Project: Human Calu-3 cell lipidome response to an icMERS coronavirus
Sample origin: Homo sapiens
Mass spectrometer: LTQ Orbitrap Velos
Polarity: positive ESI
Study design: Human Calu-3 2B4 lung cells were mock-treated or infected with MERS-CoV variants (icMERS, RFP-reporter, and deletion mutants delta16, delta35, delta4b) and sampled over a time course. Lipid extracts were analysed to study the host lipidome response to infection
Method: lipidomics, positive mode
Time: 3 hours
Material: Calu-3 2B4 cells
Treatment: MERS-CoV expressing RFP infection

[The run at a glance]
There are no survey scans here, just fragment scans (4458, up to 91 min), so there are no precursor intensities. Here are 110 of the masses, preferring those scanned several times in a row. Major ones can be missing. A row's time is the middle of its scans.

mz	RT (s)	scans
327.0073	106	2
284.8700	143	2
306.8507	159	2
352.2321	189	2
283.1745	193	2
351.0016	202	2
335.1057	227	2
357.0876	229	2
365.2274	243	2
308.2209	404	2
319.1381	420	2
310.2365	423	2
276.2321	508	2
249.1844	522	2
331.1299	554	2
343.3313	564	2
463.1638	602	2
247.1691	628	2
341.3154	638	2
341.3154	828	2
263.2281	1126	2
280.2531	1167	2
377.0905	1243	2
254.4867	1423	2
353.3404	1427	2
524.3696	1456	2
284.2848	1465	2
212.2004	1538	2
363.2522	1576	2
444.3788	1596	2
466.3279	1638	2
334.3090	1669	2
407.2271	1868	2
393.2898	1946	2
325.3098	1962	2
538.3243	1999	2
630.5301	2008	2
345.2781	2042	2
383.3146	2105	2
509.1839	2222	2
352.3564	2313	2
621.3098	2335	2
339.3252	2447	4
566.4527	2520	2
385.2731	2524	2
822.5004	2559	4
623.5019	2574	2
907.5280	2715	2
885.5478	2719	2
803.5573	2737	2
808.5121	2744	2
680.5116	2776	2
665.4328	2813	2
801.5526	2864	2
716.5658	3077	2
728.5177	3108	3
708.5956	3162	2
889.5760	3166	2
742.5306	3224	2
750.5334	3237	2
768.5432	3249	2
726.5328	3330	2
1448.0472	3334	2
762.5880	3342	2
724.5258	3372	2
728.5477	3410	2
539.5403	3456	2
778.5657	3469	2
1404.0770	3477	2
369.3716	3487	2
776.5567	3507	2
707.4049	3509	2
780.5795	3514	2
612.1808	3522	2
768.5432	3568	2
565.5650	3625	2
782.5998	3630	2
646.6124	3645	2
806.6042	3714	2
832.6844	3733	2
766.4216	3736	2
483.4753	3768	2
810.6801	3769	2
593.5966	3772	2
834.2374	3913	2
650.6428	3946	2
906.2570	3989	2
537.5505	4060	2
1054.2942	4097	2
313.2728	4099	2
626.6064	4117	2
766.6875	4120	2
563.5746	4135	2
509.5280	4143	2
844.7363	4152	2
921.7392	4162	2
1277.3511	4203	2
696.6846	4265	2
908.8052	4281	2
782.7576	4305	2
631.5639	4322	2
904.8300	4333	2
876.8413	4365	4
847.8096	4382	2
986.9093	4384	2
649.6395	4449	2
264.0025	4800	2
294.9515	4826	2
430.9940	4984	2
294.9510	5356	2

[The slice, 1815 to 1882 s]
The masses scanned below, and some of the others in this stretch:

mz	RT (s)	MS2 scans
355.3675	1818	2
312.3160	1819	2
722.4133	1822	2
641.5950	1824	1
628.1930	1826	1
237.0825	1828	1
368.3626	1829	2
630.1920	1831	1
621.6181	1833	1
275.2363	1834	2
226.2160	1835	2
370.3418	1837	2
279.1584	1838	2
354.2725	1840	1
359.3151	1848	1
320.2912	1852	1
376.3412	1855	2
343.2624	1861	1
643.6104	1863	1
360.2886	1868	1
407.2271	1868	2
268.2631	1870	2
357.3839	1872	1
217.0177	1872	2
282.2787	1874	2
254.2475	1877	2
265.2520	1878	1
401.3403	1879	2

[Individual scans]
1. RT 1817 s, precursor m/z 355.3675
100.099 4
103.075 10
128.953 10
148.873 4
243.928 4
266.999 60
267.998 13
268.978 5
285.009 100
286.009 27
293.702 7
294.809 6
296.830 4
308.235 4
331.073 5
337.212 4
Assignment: Likely siloxane background ion. Estimated probability 0.95.

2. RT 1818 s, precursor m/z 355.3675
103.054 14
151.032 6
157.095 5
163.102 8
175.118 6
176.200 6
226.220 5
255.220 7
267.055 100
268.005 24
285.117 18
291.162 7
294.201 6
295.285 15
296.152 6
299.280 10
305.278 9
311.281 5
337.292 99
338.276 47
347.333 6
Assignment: Likely siloxane background ion. A better scan would help confirm this. Estimated probability 0.93.

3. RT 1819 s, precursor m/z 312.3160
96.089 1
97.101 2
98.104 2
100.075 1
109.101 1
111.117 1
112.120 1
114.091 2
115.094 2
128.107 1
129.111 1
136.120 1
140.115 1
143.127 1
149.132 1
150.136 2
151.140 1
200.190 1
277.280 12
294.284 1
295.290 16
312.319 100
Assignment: Precursor loses NH3 to 295.290, H2O + NH3 to 277.280. Fragments with one fitting formula: 111.117 C8H15+, 109.101 C8H13+, 97.101 C7H13+.

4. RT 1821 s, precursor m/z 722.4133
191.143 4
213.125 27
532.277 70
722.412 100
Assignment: Tentatively Antioxidant TH-1790, Cc1cc(C(C)(C)C)c(O)c(C)c1Cn1c(=O)n(Cc2c(C)cc(C(C)(C)C)c(O)c2C)c(=O)n(Cc2c(C)cc(C(C)(C)C)c(O)c2C)c1=O (C42H57N3O6, [M+Na]+). Estimated probability 0.57.
Candidates for C42H57N3O6 [M+Na]+, with the chance of each:
  0.57 Antioxidant TH-1790, Cc1cc(C(C)(C)C)c(O)c(C)c1Cn1c(=O)n(Cc2c(C)cc(C(C)(C)C)c(O)c2C)c(=O)n(Cc2c(C)cc(C(C)(C)C)c(O)c2C)c1=O
  0.04 CCc1cc(Cn2c(=O)n(Cc3cc(CC)c(O)c(C(C)(C)C)c3)c(=O)n(Cc3cc(CC)c(O)c(C(C)(C)C)c3)c2=O)cc(C(C)(C)C)c1O
  0.04 CC(C)c1cc(Cn2c(=O)n(Cc3cc(C(C)C)c(O)c(C(C)C)c3)c(=O)n(Cc3cc(C(C)C)c(O)c(C(C)C)c3)c2=O)cc(C(C)C)c1O
  0.35 something else
Peak formulas, by exact mass:
  m/z 191.143 C13H19O+
  m/z 213.125 C13H18NaO+
  m/z 532.277 C29H39N3NaO5+
  m/z 722.412 precursor

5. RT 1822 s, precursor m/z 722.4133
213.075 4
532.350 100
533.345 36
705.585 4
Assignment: Tentatively Antioxidant TH-1790, Cc1cc(C(C)(C)C)c(O)c(C)c1Cn1c(=O)n(Cc2c(C)cc(C(C)(C)C)c(O)c2C)c(=O)n(Cc2c(C)cc(C(C)(C)C)c(O)c2C)c1=O (C42H57N3O6, [M+Na]+). A better scan would help confirm this. Estimated probability 0.53.
Candidates for C42H57N3O6 [M+Na]+, with the chance of each:
  0.53 Antioxidant TH-1790, Cc1cc(C(C)(C)C)c(O)c(C)c1Cn1c(=O)n(Cc2c(C)cc(C(C)(C)C)c(O)c2C)c(=O)n(Cc2c(C)cc(C(C)(C)C)c(O)c2C)c1=O
  0.03 CCc1cc(Cn2c(=O)n(Cc3cc(CC)c(O)c(C(C)(C)C)c3)c(=O)n(Cc3cc(CC)c(O)c(C(C)(C)C)c3)c2=O)cc(C(C)(C)C)c1O
  0.03 CC(C)c1cc(Cn2c(=O)n(Cc3cc(C(C)C)c(O)c(C(C)C)c3)c(=O)n(Cc3cc(C(C)C)c(O)c(C(C)C)c3)c2=O)cc(C(C)C)c1O
  0.41 something else
Peak formulas, by exact mass:
  m/z 213.075 C10H13O5+
  m/z 532.350 C31H47N3NaO3+

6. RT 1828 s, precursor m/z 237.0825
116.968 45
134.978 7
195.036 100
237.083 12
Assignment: Likely inorganic or metal-containing ion. Estimated probability 0.93.

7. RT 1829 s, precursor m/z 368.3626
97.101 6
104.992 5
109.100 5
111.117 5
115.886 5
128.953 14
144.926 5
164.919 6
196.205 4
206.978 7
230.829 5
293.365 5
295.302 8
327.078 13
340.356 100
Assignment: Fragments with one fitting formula: 111.117 C8H15+, 97.101 C7H13+. Candidate ion formulas, none certain: C22H46N3O+ 0.12.

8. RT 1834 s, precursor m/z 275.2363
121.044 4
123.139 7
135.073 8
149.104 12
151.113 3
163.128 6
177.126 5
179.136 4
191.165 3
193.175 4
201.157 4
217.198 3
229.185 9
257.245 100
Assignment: Ion formula C19H31O+; adduct and structure open. A better scan would help confirm this. Much of the strong signal is not assigned to this ion.

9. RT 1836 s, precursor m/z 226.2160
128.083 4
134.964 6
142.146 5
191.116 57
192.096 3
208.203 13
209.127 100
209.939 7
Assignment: Ion formula C14H28NO+; adduct and structure open. A better scan would help confirm this. Much of the strong signal is not assigned to this ion.

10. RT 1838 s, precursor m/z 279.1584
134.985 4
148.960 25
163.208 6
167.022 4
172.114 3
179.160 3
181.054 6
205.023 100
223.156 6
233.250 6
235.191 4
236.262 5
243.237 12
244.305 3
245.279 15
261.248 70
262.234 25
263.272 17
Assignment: Best ion formula, uncertain: C16H23O4+. Much of the strong signal is not assigned to this ion.

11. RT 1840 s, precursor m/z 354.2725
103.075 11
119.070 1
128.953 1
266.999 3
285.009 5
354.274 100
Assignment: Fragments with one fitting formula: 119.070 C5H11O3+, 103.075 C5H11O2+.

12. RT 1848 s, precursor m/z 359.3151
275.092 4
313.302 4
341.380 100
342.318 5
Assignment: Best ion formula, uncertain: C21H43O4+. A better scan would help confirm this. Much of the strong signal is not assigned to this ion.

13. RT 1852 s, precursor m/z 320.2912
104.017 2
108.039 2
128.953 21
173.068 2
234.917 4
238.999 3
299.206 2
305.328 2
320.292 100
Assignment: Best ion formula, uncertain: C19H39NNaO+. Another ion of the same compound would help confirm this.

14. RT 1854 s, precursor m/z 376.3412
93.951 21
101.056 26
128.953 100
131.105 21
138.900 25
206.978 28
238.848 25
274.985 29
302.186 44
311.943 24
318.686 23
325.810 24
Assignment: Best ion formula, uncertain: C21H46NO4+. A better scan would help confirm this.

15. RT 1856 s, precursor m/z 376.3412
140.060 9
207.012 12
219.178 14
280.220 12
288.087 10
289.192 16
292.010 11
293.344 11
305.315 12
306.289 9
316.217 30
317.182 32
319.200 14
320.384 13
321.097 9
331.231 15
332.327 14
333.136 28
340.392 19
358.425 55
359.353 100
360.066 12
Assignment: Best ion formula, uncertain: C21H46NO4+. A better scan would help confirm this.

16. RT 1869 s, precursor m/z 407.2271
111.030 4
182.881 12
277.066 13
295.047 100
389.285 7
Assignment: Ion formula C20H39O4S2+; adduct and structure open. A better scan would help confirm this. Much of the strong signal is not assigned to this ion.

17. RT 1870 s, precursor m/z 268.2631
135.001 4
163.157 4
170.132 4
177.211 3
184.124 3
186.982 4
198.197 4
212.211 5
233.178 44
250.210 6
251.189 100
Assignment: Ion formula C17H34NO+; adduct and structure open. A better scan would help confirm this. Much of the strong signal is not assigned to this ion.

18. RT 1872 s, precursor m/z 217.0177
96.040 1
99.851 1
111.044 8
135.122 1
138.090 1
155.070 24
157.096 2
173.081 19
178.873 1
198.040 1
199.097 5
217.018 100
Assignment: Fragments with one fitting formula: 111.044 C6H7O2+.

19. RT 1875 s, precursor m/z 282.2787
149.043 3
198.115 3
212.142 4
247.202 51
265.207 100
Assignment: Ion formula C18H36NO+; adduct and structure open. A better scan would help confirm this. Much of the strong signal is not assigned to this ion.

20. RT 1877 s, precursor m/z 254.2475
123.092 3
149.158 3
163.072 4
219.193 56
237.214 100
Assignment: Ion formula C16H32NO+; adduct and structure open. A better scan would help confirm this. Much of the strong signal is not assigned to this ion.

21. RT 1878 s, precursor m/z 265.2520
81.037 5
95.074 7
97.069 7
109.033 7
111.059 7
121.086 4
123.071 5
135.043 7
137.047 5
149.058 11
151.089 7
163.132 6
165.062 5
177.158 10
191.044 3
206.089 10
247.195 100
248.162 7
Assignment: Ion formula C18H33O+; adduct and structure open. A better scan would help confirm this. Much of the strong signal is not assigned to this ion.

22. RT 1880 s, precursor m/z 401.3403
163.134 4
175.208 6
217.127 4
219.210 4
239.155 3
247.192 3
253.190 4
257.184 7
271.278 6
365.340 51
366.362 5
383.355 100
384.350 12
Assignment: Best ion formula, uncertain: C27H45O2+.

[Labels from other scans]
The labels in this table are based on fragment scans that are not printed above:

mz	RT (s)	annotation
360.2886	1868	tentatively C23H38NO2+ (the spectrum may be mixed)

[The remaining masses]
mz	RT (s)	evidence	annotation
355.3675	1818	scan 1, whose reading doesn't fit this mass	not assigned
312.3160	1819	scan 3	not assigned
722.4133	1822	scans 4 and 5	tentatively Antioxidant TH-1790, C42H57N3O6 [M+Na]+, usually a lab contaminant
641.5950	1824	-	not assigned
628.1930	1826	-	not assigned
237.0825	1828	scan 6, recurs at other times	probably an inorganic or metal-containing ion (perhaps background, or a peak's tail)
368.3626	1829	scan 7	not assigned
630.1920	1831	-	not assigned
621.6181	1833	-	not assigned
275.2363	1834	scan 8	probably C19H31O+ (the spectrum may be mixed)
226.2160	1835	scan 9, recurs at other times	probably C14H28NO+ (the spectrum may be mixed) (perhaps background, or a peak's tail)
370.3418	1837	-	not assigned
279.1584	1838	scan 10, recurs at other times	tentatively C16H23O4+ (the spectrum may be mixed) (perhaps background, or a peak's tail)
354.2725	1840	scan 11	not assigned
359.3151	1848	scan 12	tentatively C21H43O4+ (the spectrum may be mixed)
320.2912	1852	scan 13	tentatively C19H39NNaO+
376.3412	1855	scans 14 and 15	tentatively C21H46NO4+
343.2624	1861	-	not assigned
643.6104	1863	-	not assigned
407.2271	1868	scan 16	probably C20H39O4S2+ (the spectrum may be mixed)
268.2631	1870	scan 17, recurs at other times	probably C17H34NO+ (the spectrum may be mixed) (perhaps background, or a peak's tail)
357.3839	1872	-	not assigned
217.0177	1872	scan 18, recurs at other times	not assigned (perhaps background, or a peak's tail)
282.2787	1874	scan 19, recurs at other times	probably C18H36NO+ (the spectrum may be mixed) (perhaps background, or a peak's tail)
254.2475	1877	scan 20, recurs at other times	probably C16H32NO+ (the spectrum may be mixed) (perhaps background, or a peak's tail)
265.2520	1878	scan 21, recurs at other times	probably C18H33O+ (the spectrum may be mixed) (perhaps background, or a peak's tail)
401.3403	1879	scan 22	tentatively C27H45O2+